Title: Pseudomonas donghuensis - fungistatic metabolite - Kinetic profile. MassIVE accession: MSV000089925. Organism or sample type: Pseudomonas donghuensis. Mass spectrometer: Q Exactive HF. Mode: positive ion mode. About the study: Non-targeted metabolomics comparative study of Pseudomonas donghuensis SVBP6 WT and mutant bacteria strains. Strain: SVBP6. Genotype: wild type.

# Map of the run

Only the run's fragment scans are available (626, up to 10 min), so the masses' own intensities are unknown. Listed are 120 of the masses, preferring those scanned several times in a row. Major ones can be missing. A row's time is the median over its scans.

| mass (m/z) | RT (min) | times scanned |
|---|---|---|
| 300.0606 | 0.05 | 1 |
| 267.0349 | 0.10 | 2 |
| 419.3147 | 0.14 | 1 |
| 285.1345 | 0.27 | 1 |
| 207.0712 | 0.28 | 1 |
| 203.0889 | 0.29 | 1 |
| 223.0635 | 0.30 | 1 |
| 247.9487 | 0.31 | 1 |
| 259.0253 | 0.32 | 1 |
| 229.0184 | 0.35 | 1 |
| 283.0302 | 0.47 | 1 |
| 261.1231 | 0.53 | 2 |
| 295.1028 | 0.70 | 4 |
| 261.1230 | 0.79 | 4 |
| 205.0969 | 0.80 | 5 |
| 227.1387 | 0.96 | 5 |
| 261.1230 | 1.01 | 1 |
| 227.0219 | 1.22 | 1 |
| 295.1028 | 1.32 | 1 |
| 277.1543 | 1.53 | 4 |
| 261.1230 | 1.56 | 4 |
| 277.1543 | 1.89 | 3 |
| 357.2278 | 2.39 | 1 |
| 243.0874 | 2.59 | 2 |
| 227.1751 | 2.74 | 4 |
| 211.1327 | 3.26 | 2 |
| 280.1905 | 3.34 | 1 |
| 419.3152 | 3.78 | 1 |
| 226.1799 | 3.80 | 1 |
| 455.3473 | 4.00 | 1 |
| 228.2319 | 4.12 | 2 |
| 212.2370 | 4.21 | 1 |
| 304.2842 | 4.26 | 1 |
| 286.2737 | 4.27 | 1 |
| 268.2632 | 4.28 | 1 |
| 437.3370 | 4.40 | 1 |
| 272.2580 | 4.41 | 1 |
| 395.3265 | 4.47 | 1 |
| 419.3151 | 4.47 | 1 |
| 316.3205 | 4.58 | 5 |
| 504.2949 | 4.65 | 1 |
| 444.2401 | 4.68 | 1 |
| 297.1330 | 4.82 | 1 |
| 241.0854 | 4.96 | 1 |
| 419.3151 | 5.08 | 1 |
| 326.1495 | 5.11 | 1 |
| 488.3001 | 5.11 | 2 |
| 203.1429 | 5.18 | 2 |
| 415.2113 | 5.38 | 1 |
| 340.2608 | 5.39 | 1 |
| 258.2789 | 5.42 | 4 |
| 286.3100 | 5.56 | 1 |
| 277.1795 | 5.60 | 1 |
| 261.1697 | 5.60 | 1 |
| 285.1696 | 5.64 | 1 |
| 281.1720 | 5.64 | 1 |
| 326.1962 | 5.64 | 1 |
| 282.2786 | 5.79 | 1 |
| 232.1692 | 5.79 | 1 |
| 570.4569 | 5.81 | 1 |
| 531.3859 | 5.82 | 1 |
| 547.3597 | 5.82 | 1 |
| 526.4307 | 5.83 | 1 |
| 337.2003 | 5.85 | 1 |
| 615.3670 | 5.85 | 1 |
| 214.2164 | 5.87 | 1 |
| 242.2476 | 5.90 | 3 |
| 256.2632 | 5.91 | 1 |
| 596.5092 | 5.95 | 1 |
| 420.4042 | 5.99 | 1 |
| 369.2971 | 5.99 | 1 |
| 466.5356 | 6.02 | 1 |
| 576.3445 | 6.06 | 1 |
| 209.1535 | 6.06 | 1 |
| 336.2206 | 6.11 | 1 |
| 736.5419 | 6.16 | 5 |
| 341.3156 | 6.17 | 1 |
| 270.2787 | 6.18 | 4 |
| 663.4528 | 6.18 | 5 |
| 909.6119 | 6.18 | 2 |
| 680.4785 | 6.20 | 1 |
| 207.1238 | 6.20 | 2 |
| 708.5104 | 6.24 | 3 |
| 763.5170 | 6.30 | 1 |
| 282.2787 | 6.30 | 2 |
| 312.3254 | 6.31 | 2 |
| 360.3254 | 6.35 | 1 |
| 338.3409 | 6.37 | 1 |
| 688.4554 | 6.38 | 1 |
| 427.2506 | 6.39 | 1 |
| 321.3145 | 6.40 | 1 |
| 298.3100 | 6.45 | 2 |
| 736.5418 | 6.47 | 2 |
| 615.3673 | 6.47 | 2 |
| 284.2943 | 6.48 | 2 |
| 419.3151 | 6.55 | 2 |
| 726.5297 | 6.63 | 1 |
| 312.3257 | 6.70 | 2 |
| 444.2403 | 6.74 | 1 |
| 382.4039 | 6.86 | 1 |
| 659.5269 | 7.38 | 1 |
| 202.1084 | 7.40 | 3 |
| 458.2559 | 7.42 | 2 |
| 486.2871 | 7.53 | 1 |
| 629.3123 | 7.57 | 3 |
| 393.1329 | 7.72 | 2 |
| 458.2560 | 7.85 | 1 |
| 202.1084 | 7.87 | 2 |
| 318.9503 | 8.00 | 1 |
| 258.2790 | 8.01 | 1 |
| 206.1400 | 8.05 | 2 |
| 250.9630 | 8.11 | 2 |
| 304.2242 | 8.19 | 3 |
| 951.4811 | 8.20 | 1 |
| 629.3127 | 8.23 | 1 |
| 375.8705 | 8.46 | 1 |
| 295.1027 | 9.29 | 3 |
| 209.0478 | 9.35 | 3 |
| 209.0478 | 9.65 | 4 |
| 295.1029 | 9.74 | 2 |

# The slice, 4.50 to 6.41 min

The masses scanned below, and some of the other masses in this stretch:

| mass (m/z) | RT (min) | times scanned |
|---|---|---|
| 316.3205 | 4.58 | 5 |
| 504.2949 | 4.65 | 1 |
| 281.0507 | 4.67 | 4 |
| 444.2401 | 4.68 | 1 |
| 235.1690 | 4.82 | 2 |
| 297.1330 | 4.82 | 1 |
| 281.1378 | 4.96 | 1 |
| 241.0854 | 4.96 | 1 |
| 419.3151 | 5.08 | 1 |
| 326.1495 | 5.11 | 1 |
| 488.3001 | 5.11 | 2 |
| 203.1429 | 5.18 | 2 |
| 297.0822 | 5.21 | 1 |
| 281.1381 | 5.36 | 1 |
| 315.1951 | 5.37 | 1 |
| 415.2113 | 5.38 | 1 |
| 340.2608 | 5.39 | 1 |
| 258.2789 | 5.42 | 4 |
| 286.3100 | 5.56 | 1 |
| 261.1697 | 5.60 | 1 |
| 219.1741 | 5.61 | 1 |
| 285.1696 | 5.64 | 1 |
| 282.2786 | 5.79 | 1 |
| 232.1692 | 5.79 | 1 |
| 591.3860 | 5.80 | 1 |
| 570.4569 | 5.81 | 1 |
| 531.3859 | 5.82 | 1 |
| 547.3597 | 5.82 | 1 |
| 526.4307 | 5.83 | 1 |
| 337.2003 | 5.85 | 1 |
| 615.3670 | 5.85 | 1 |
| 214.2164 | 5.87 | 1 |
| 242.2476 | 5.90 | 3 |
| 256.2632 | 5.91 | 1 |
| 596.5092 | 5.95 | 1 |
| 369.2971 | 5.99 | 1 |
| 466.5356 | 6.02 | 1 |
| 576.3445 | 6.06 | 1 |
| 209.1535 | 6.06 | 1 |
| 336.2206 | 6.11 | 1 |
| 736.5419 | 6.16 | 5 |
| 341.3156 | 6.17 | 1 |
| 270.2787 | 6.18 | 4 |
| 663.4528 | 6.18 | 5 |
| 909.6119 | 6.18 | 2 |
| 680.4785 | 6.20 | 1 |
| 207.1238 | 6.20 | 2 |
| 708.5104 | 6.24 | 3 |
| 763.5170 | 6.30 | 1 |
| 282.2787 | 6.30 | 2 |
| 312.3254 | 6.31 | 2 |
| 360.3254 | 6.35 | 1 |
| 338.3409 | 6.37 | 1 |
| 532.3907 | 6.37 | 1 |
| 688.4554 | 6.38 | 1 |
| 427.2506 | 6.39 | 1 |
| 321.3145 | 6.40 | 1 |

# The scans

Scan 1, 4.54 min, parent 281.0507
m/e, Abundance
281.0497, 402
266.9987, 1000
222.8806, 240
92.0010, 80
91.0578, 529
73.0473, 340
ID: Reads as siloxane background ion. This scan alone may not settle the call.

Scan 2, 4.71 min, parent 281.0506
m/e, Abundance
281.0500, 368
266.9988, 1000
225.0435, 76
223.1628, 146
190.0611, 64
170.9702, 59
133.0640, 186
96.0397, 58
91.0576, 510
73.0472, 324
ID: Reads as siloxane background ion.

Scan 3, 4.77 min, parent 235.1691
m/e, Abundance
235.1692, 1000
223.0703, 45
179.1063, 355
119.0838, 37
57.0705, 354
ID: Tentatively 3,5-Ditert-butyl-4-hydroxybenzaldehyde, CC(C)(C)c1cc(C=O)cc(C(C)(C)C)c1O or a related isomer (C15H22O2, [M+H]+).
Ranked candidates for C15H22O2 [M+H]+: 3,5-Ditert-butyl-4-hydroxybenzaldehyde, CC(C)(C)c1cc(C=O)cc(C(C)(C)C)c1O, p=47%; 3,5-Di-tert-butylsalicylaldehyde, CC(C)(C)c1cc(C=O)c(O)c(C(C)(C)C)c1, p=8%; 1-(4-tert-butyl-3-hydroxy-2,6-dimethylphenyl)propan-2-one, CC(=O)Cc1c(C)cc(C(C)(C)C)c(O)c1C, p=4%; none of these, p=41%
Peak assignments: 57.0705 C4H9+; 179.1063 C11H15O2+; 235.1692 precursor

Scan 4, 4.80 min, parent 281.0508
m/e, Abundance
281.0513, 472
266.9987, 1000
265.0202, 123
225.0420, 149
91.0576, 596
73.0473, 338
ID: Reads as siloxane background ion.

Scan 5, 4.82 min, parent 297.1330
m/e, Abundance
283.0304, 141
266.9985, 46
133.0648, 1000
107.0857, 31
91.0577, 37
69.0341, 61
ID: Ion C15H21O6+, likely [M+H]+ of C15H20O6; structure open. Class: Benzene and substituted derivatives.
Peak assignments: 69.0341 C4H5O+; 133.0648 C9H9O+

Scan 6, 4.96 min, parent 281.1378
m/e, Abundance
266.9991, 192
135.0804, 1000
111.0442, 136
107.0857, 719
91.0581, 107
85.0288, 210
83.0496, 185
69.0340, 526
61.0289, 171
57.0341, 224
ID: Composition C15H21O5+; not identified further.
Ranked candidates for C15H22O6 [M+H-H2O]+: Cc1ccc(C2OC(CO)C(O)C(C(O)CO)O2)cc1C, p=27%; Cc1ccc(C2OCC(O)C(C(O)C(O)CO)O2)cc1C, p=9%; Cc1ccc(C2OCC(O)C(C(O)C(O)CO)O2)c(C)c1, p=7%; none of these, p=57%
Peak assignments: 57.0341 C3H5O+; 61.0289 C2H5O2+; 69.0340 C4H5O+; 83.0496 C5H7O+; 85.0288 C4H5O2+; 107.0857 C8H11+; 111.0442 C6H7O2+; 135.0804 C9H11O+

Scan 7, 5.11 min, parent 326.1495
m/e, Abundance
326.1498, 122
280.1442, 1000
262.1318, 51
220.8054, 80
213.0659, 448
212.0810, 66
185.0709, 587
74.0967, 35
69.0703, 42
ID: Ion C18H20N3O3+, likely [M+H]+ of C18H19N3O3; structure open.
Ranked candidates for C18H19N3O3 [M+H]+: CCC(C)C(NC(=O)c1cc2c(cn1)[nH]c1ccccc12)C(=O)O, p=5%; CC(C)CC(NC(=O)c1nccc2c1[nH]c1ccccc12)C(=O)O (in silico), p=4%; CC(C)CC(NC(=O)c1cc2c(cn1)[nH]c1ccccc12)C(=O)O, p=3%; none of these, p=88%
Peak assignments: 69.0703 C5H9+; 185.0709 C11H9N2O+; 212.0810 C12H10N3O+; 213.0659 C12H9N2O2+; 280.1442 C17H18N3O+; 326.1498 precursor

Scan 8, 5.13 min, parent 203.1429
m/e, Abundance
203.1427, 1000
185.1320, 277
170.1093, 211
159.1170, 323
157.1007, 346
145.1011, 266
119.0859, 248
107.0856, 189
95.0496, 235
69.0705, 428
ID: Composition C14H19O+; not identified further.
Peak assignments: 69.0705 C5H9+; 95.0496 C6H7O+; 107.0856 C8H11+; 119.0859 C9H11+; 145.1011 C11H13+; 157.1007 C12H13+; 159.1170 C12H15+; 170.1093 C13H14+•; 185.1320 C14H17+; 203.1427 precursor

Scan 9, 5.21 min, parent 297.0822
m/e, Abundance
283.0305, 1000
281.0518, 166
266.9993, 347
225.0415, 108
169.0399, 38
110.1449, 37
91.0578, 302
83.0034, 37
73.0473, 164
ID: Reads as iron adduct ion (FeC10H25O4S+).

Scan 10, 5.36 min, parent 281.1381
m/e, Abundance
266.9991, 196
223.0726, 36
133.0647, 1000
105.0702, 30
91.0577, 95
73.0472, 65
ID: Ion C15H21O5+, likely [M+H]+ of C15H20O5; structure open. Class: Benzene and substituted derivatives.
Peak assignments: 133.0647 C9H9O+

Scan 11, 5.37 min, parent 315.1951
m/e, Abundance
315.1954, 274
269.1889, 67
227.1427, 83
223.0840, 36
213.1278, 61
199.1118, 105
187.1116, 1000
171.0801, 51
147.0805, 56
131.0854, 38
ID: Neutral formula C20H26O3 ([M+H]+); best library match 1,4a-dimethyl-9-oxo-7-propan-2-yl-3,4,10,10a-tetrahydro-2H-phenanthrene-1-carboxylic acid, SMILES CC(C)c1ccc2c(c1)C(=O)CC1C(C)(C(=O)O)CCCC21C. Belongs to Lipids and lipid-like molecules / Prenol lipids.
Peak assignments: 131.0854 C10H11+; 147.0805 C10H11O+; 171.0801 C12H11O+; 187.1116 C13H15O+; 199.1118 C14H15O+; 213.1278 C15H17O+; 227.1427 C16H19O+; 315.1954 precursor

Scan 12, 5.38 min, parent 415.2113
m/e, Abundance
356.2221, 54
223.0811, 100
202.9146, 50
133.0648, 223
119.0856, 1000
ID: Ion formula probably C24H31O6+.
Ranked candidates for C24H30O6 [M+H]+: Dimethyldibenzylidene sorbitol, Cc1ccc(C2OC3COC(c4ccc(C)c(C)c4)OC3C(C(O)CO)O2)cc1C, p=37%; CCc1ccc(C2OC3COC(c4ccc(CC)cc4)OC3C(C(O)CO)O2)cc1, p=5%; none of these, p=58%
Peak assignments: 119.0856 C9H11+; 133.0648 C9H9O+

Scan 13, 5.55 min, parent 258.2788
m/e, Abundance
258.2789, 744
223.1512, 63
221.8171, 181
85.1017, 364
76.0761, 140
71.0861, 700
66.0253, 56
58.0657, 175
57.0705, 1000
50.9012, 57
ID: Ion C16H36NO+, likely [M+H]+ of C16H35NO; structure open.
Peak assignments: 57.0705 C4H9+; 58.0657 C3H8N+; 71.0861 C5H11+; 76.0761 C3H10NO+; 85.1017 C6H13+; 258.2789 precursor

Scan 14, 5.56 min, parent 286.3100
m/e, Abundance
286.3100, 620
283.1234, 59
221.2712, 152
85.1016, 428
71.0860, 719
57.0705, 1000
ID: Composition C18H40NO+; not identified further.
Peak assignments: 57.0705 C4H9+; 71.0860 C5H11+; 85.1016 C6H13+; 286.3100 precursor

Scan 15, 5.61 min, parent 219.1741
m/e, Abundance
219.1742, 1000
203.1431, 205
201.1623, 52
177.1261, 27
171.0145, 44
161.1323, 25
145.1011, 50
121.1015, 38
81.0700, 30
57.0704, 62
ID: Composition C15H23O+; not identified further.
Peak assignments: 57.0704 C4H9+; 81.0700 C6H9+; 121.1015 C9H13+; 145.1011 C11H13+; 161.1323 C12H17+; 203.1431 C14H19O+; 219.1742 precursor

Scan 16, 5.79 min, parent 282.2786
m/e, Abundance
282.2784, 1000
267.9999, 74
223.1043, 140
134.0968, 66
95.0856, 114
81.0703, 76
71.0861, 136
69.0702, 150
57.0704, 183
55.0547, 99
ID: Composition C18H36NO+; not identified further.
Peak assignments: 55.0547 C4H7+; 57.0704 C4H9+; 69.0702 C5H9+; 71.0861 C5H11+; 81.0703 C6H9+; 95.0856 C7H11+; 282.2784 precursor

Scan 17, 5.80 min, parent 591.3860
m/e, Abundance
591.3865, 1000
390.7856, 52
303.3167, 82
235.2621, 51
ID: Composition C29H60KO9+; not identified further. This ion alone may not settle the call.

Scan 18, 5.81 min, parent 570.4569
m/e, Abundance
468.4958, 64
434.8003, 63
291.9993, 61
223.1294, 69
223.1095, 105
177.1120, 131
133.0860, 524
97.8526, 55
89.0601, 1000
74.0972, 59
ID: Ion C29H64NO9+, likely [M+NH4]+ of C29H60O9; structure open. Class: Organooxygen compounds.
Ranked candidates for C29H60O9 [M+NH4]+: CCCCCCCCCCCC(C)OCCOCCOCCOCCOCCOCCOCCOCCO, p=26%; CCCCCCCCCCCCCOCCOCCOCCOCCOCCOCCOCCOCCO, p=14%; CCCCCCCCCCC(CC)OCCOCCOCCOCCOCCOCCOCCOCCO (in silico), p=4%; CCCCCCC(CCCCCC)OCCOCCOCCOCCOCCOCCOCCOCCO (in silico), p=3%; none of these, p=53%
Peak assignments: 89.0601 C4H9O2+; 133.0860 C6H13O3+; 177.1120 C8H17O4+

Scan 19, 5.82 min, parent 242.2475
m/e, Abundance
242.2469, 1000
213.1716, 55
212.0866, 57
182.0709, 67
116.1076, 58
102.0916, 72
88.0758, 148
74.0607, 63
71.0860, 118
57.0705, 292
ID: Ion C15H32NO+, likely [M+H]+ of C15H31NO; structure open.
Ranked candidates for C15H31NO [M+H]+: Pentadecanamide, CCCCCCCCCCCCCCC(N)=O, p=29%; N-tridecylacetamide, CCCCCCCCCCCCCNC(C)=O, p=5%; none of these, p=66%
Peak assignments: 57.0705 C4H9+; 71.0860 C5H11+; 74.0607 C3H8NO+; 88.0758 C4H10NO+; 102.0916 C5H12NO+; 116.1076 C6H14NO+; 242.2469 precursor

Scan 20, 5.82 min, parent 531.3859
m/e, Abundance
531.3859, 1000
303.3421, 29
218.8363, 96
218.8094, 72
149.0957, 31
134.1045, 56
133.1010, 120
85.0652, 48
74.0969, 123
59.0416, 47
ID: Composition C27H56NaO8+; not identified further. This ion alone may not settle the call.

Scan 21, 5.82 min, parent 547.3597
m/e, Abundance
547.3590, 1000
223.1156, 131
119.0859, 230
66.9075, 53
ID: Ion C27H56KO8+, likely [M+K]+ of C27H56O8; structure open. Class: Organooxygen compounds. This ion alone may not settle the call.
Peak assignments: 119.0859 C9H11+; 547.3590 precursor

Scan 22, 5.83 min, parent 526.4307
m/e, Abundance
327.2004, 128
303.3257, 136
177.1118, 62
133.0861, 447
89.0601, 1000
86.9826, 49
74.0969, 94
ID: Elutes with scan 21, and the two masses fit one molecule, C27H56O8, as [M+K]+ there and [M+NH4]+ here. That would make the ion C27H60NO8+.
Ranked candidates for C27H56O8 [M+NH4]+: CCCCCCCCCCCCCOCCOCCOCCOCCOCCOCCOCCO, p=19%; CCCCCCCCCCCC(C)OCCOCCOCCOCCOCCOCCOCCO (in silico), p=10%; none of these, p=71%

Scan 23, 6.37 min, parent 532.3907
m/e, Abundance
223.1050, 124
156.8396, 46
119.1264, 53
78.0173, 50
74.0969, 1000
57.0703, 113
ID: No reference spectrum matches. No confident formula. Fragments with one fitting formula: 74.0969 C4H12N+, 57.0703 C4H9+.

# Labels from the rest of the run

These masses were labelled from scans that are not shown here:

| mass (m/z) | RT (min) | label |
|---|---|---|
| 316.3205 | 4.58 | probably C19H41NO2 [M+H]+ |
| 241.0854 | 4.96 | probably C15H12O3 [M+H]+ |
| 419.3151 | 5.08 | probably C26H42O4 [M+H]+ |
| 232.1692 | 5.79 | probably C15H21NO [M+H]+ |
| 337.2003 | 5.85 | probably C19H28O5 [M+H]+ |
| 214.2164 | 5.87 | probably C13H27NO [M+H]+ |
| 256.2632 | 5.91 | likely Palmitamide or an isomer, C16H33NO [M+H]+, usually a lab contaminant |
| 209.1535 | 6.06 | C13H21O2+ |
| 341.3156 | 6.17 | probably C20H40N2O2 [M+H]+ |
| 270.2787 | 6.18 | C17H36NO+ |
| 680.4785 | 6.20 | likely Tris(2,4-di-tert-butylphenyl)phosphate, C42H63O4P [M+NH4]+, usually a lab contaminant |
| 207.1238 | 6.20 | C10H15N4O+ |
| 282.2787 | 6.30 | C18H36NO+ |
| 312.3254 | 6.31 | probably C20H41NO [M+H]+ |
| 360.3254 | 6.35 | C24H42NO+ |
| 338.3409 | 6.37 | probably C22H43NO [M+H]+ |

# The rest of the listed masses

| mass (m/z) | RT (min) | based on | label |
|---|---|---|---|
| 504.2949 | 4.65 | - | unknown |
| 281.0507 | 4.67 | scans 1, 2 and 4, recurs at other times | probably a siloxane background ion (perhaps background, or a peak's tail) |
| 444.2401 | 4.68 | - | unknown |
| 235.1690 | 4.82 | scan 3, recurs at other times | tentatively 3,5-Ditert-butyl-4-hydroxybenzaldehyde or an isomer, C15H22O2 [M+H]+, usually a lab contaminant (perhaps background, or a peak's tail) |
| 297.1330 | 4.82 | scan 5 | probably C15H20O6 [M+H]+ |
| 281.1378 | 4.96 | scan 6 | C15H21O5+ |
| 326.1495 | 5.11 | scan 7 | probably C18H19N3O3 [M+H]+ |
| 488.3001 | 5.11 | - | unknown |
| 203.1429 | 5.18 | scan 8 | C14H19O+ |
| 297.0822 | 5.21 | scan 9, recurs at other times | probably an iron adduct ion (perhaps background, or a peak's tail) |
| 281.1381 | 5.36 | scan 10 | probably C15H20O5 [M+H]+ |
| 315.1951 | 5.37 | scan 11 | putatively 1,4a-dimethyl-9-oxo-7-propan-2-yl-3,4,10,10a-tetrahydro-2H-phenanthrene-1-carboxylic acid, C20H26O3 [M+H]+ |
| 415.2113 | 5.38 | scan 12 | tentatively C24H31O6+ |
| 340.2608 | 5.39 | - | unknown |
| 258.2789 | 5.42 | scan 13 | probably C16H35NO [M+H]+ |
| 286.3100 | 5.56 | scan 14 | C18H40NO+ |
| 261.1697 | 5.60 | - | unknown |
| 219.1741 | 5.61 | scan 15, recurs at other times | C15H23O+ (perhaps background, or a peak's tail) |
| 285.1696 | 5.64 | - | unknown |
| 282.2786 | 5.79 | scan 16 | C18H36NO+ |
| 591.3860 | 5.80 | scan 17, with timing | probably [M+K]+ of the molecule that gives 570.4569 (C29H60O9) |
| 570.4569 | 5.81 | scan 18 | probably C29H60O9 [M+NH4]+ |
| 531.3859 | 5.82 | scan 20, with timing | probably [M+Na]+ of the molecule that gives 526.4307 (C27H56O8) |
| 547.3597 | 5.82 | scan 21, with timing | probably [M+K]+ of the molecule that gives 526.4307 (C27H56O8) |
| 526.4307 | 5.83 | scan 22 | probably C27H56O8 [M+NH4]+ |
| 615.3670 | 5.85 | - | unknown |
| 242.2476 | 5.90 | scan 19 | probably C15H31NO [M+H]+ |
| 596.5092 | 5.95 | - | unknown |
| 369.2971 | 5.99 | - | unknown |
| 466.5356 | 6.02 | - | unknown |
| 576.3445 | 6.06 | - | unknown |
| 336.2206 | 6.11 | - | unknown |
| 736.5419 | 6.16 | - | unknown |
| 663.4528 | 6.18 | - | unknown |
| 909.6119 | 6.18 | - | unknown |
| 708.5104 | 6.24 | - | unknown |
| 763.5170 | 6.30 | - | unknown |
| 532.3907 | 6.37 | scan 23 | unknown |
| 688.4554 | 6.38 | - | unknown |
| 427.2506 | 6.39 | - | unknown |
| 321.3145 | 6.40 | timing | probably [M+H-NH3]+ of the molecule that gives 338.3409 (C22H43NO) |

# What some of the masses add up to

- At 5.81 min, 2 masses probably come from one molecule, C29H60O9: 570.4569 [M+NH4]+ and 591.3860 [M+K]+.
- At 5.83 min, 3 masses probably come from one molecule, C27H56O8: 526.4307 [M+NH4]+, 531.3859 [M+Na]+ and 547.3597 [M+K]+.
- At 6.37 min, 2 masses probably come from one molecule, C22H43NO: 338.3409 [M+H]+ and 321.3145 [M+H-NH3]+.